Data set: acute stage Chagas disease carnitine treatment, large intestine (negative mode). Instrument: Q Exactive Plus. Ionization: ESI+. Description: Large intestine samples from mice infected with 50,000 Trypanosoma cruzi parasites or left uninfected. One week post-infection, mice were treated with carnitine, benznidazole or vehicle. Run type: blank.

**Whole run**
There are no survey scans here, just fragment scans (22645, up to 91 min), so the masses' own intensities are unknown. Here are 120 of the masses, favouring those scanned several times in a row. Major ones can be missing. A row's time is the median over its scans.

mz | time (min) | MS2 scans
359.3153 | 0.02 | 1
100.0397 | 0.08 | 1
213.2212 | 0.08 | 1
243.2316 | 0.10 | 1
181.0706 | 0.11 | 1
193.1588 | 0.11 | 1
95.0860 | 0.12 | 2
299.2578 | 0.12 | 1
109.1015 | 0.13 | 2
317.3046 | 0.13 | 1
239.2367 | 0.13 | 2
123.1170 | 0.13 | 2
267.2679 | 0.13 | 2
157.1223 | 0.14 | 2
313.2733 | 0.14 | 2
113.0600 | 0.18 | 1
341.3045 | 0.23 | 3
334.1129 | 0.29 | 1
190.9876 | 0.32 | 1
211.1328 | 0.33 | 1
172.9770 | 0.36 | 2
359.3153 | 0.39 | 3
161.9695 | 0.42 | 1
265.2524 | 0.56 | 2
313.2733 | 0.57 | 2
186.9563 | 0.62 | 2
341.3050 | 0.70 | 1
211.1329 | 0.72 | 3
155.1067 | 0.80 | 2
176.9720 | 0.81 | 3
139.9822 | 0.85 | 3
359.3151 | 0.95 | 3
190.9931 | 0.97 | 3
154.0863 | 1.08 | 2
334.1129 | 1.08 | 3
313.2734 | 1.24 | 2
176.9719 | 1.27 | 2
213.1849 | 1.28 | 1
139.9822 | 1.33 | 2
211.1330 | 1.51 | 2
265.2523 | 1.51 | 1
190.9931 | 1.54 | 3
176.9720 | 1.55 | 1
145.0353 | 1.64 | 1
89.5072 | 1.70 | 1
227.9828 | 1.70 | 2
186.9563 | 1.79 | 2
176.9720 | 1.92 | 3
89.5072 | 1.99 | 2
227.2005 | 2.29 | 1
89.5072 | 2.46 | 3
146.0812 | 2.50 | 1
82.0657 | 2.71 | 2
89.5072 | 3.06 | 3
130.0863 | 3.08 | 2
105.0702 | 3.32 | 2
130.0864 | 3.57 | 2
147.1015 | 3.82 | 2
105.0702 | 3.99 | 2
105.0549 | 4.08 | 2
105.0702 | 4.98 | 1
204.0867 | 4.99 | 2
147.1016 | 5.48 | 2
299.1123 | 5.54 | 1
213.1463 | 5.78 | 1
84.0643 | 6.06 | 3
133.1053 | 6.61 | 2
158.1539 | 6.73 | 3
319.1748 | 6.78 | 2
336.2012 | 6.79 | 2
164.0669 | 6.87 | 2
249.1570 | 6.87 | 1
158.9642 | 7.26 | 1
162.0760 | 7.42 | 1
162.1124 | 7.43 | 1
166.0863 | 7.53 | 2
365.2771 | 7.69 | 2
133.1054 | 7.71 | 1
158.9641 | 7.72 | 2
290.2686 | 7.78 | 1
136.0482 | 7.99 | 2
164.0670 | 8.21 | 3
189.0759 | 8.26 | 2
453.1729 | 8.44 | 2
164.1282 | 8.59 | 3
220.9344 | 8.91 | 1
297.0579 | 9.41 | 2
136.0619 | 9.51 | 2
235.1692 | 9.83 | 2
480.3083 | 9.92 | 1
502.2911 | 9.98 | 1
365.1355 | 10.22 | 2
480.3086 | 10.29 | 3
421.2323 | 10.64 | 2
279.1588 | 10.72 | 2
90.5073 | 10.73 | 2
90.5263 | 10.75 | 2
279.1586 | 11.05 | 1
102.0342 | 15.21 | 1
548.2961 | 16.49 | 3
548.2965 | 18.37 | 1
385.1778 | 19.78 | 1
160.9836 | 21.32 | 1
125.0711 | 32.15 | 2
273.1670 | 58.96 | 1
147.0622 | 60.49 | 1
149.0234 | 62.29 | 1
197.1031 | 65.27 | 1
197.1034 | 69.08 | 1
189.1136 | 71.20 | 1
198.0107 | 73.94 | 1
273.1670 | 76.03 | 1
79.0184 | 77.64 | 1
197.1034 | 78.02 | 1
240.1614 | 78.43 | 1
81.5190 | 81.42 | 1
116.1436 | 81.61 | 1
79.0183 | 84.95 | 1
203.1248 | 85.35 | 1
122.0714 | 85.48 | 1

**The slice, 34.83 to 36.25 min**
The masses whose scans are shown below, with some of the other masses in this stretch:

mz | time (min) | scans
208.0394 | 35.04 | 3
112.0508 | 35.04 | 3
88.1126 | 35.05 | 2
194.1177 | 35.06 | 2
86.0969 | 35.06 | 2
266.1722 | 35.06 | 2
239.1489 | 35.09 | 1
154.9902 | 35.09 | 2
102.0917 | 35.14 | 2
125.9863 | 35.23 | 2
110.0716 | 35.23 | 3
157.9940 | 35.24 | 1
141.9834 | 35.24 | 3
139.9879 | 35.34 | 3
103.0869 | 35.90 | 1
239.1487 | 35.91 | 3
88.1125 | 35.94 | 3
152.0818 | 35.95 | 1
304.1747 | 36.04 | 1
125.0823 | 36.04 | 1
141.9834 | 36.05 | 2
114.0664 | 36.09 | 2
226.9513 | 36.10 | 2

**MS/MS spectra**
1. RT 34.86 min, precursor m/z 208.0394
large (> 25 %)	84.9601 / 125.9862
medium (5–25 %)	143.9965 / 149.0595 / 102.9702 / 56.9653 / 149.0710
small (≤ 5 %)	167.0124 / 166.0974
Reads as inorganic or metal-containing ion. (p = 0.80)

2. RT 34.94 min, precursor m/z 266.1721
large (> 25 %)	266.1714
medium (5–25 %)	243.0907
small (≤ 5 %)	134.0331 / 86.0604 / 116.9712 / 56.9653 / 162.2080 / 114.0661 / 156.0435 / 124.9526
The ion is C13H25NNaO3+. Another ion of the same compound would help confirm this.

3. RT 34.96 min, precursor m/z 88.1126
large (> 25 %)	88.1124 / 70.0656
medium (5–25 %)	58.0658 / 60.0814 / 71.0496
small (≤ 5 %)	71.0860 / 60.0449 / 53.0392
Likely formula C5H13N ([M+H]+, ion C5H14N+).

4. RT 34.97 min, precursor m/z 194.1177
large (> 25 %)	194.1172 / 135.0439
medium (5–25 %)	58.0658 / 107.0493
Tentatively (4-carboxyphenyl)methyl-trimethylazanium, C[N+](C)(C)Cc1ccc(C(=O)O)cc1 (C11H16NO2, [M]+). (p = 0.58).
Possible structures for C11H16NO2 [M]+ (probability):
- (4-carboxyphenyl)methyl-trimethylazanium, C[N+](C)(C)Cc1ccc(C(=O)O)cc1: 58%
- (3-carboxyphenyl)methyl-trimethylazanium, C[N+](C)(C)Cc1cccc(C(=O)O)c1: 6%
- not listed: 36%
Peaks:
- 194.1172: C11H16NO2+ precursor
- 135.0439: C8H7O2+
- 107.0493: C7H7O+
- 58.0658: C3H8N+

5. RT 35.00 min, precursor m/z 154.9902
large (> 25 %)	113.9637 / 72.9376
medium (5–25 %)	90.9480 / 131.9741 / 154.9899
Reads as inorganic or metal-containing ion. (p = 0.80)

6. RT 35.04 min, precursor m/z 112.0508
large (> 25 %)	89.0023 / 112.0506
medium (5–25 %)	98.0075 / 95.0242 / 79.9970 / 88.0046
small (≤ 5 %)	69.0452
Best ion formula, uncertain: C4H6N3O+. Some main peaks are unassigned, so the spectrum may be mixed.

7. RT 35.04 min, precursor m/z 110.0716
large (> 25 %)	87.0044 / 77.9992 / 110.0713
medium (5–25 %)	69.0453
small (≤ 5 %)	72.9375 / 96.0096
Likely formula C5H7N3 ([M+H]+, ion C5H8N3+). Some main peaks are unassigned, so the spectrum may be mixed.

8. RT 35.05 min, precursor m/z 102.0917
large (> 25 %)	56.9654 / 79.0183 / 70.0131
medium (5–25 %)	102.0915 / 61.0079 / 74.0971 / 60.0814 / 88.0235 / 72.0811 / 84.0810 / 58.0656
By mass alone: 84.0810 C5H10N+, 72.0811 C4H10N+, 58.0656 C3H8N+.

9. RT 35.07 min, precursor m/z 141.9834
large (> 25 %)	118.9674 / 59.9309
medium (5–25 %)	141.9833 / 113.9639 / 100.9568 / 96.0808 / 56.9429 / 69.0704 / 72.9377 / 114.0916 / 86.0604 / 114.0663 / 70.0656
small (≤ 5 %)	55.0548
Not annotated.

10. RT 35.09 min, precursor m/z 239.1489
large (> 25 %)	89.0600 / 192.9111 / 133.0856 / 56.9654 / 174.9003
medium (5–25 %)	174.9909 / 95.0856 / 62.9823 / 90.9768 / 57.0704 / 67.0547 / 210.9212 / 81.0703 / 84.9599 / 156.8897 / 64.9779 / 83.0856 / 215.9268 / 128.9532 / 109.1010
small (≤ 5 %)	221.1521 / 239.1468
Tentatively pentaethylene glycol, OCCOCCOCCOCCOCCO or a related isomer (C10H22O6, [M+H]+). (p = 0.68).
Possible structures for C10H22O6 [M+H]+ (probability):
- pentaethylene glycol, OCCOCCOCCOCCOCCO: 31%
- not listed: 69%
Peaks:
- 239.1468: C10H23O6+ precursor
- 133.0856: C6H13O3+
- 109.1010: C8H13+
- 95.0856: C7H11+
- 89.0600: C4H9O2+
- 83.0856: C6H11+
- 81.0703: C6H9+
- 67.0547: C5H7+
- 57.0704: C4H9+

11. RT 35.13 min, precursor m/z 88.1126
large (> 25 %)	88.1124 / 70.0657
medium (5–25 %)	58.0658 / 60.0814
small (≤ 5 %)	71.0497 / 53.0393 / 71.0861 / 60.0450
Likely formula C5H13N ([M+H]+, ion C5H14N+).

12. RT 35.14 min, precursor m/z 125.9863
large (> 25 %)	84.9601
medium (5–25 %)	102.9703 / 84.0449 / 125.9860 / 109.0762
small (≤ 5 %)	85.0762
No confident match or formula.

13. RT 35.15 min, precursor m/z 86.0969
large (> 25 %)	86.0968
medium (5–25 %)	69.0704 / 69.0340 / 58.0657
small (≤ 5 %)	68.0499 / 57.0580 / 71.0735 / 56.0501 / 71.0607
Neutral losses: NH3 to 69.0704, C2H4 to 58.0657.

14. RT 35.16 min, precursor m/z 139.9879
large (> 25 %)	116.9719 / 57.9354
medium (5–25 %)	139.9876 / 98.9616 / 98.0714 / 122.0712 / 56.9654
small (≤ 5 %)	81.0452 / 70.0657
Unassigned.

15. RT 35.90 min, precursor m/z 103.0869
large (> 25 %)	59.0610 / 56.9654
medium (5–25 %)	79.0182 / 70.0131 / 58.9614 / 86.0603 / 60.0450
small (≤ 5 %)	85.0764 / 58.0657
Best ion formula, uncertain: C4H11N2O+. This spectrum alone may not be enough to confirm it. (p = 0.63).
Peaks:
- 86.0603: C4H8NO+
- 85.0764: C4H9N2+
- 60.0450: C2H6NO+
- 59.0610: C2H7N2+
- 58.0657: C3H8N+

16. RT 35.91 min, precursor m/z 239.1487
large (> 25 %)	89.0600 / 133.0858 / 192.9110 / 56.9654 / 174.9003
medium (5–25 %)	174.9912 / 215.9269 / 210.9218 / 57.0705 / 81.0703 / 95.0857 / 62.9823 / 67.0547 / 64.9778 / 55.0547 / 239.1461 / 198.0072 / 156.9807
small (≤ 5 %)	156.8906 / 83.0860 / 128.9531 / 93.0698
Tentatively pentaethylene glycol, OCCOCCOCCOCCOCCO or a related isomer (C10H22O6, [M+H]+). (p = 0.69).
Possible structures for C10H22O6 [M+H]+ (probability):
- pentaethylene glycol, OCCOCCOCCOCCOCCO: 31%
- not listed: 69%
Peaks:
- 239.1461: C10H23O6+ precursor
- 133.0858: C6H13O3+
- 95.0857: C7H11+
- 93.0698: C7H9+
- 89.0600: C4H9O2+
- 83.0860: C6H11+
- 81.0703: C6H9+
- 67.0547: C5H7+
- 57.0705: C4H9+
- 55.0547: C4H7+

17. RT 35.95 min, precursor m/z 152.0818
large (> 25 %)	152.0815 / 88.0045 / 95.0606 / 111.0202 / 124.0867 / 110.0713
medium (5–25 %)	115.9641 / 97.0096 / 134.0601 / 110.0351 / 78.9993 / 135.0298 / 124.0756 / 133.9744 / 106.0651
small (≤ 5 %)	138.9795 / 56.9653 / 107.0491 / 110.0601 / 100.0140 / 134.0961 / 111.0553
Best ion formula, uncertain: C7H10N3O+.

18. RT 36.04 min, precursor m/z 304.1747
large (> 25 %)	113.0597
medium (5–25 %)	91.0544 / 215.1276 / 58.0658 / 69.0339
[M+NH4]+ of C14H22O6, probably C=C(C)C(=O)OCCOCCOCCOC(=O)C(=C)C. (p = 0.75). Class: Carboxylic acids and derivatives.
Possible structures for C14H22O6 [M+NH4]+ (probability):
- C=C(C)C(=O)OCCOCCOCCOC(=O)C(=C)C: 75%
- not listed: 25%
Peaks:
- 215.1276: C11H19O4+
- 113.0597: C6H9O2+
- 91.0544: C7H7+
- 69.0339: C4H5O+

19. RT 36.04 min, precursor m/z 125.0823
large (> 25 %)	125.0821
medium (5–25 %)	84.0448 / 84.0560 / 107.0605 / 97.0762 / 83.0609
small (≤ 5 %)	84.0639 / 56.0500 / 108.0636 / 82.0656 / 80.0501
By mass alone: 97.0762 C5H9N2+, 84.0560 C3H6N3+, 84.0448 C4H6NO+. Possible markers: 84.0448 (glutamate or glutamine fragment).

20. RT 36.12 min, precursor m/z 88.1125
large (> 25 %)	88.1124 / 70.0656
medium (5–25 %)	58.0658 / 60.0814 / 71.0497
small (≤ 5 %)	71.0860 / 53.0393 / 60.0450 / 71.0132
Likely formula C5H13N ([M+H]+, ion C5H14N+).

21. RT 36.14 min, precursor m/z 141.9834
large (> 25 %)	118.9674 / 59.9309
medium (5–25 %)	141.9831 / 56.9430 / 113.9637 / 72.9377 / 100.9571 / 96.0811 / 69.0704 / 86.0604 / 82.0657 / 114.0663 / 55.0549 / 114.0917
No confident match or formula.

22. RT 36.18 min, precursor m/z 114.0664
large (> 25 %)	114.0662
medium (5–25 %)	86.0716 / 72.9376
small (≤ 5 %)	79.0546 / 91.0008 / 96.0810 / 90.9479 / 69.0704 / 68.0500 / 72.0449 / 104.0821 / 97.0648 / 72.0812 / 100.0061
Tentatively Creatinine, CN1CC(=O)NC1=N or a related isomer (C4H7N3O, [M+H]+).

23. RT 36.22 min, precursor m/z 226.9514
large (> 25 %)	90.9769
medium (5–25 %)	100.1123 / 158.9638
Reads as salt cluster ion. (p = 0.97)

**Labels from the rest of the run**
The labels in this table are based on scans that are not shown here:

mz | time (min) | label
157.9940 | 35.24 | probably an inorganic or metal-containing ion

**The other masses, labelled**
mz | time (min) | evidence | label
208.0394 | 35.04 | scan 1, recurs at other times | probably an inorganic or metal-containing ion (perhaps background, or a peak's tail)
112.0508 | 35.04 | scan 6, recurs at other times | tentatively C4H6N3O+ (the spectrum may be mixed) (perhaps background, or a peak's tail)
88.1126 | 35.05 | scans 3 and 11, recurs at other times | probably C5H13N [M+H]+ (perhaps background, or a peak's tail)
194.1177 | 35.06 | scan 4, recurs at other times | tentatively (4-carboxyphenyl)methyl-trimethylazanium, C11H16NO2 [M]+, usually a lab contaminant (perhaps background, or a peak's tail)
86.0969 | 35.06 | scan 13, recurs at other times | unknown (perhaps background, or a peak's tail)
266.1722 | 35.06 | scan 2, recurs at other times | probably C13H25NNaO3+ (perhaps background, or a peak's tail)
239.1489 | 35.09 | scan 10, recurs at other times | tentatively pentaethylene glycol or an isomer, C10H22O6 [M+H]+, usually a lab contaminant (perhaps background, or a peak's tail)
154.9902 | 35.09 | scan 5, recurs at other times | probably an inorganic or metal-containing ion (perhaps background, or a peak's tail)
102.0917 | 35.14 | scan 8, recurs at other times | unknown (perhaps background, or a peak's tail)
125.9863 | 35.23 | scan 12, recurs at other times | unknown (perhaps background, or a peak's tail)
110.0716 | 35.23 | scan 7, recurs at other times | probably C5H7N3 [M+H]+ (the spectrum may be mixed) (perhaps background, or a peak's tail)
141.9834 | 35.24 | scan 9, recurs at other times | unknown (perhaps background, or a peak's tail)
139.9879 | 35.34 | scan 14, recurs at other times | unknown (perhaps background, or a peak's tail)
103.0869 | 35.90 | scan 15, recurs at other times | tentatively C4H11N2O+ (perhaps background, or a peak's tail)
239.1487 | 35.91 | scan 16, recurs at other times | tentatively pentaethylene glycol or an isomer, C10H22O6 [M+H]+, usually a lab contaminant (perhaps background, or a peak's tail)
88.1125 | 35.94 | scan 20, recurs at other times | probably C5H13N [M+H]+ (perhaps background, or a peak's tail)
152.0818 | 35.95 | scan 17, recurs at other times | tentatively C7H10N3O+ (perhaps background, or a peak's tail)
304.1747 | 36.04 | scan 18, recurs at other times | likely C=C(C)C(=O)OCCOCCOCCOC(=O)C(=C)C, C14H22O6 [M+NH4]+, usually a lab contaminant (perhaps background, or a peak's tail)
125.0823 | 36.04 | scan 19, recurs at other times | unknown (perhaps background, or a peak's tail)
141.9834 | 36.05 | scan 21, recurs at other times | unknown (perhaps background, or a peak's tail)
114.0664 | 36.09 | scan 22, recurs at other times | tentatively Creatinine or an isomer, C4H7N3O [M+H]+ (perhaps background, or a peak's tail)
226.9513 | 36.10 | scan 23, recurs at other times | probably a salt cluster ion (perhaps background, or a peak's tail)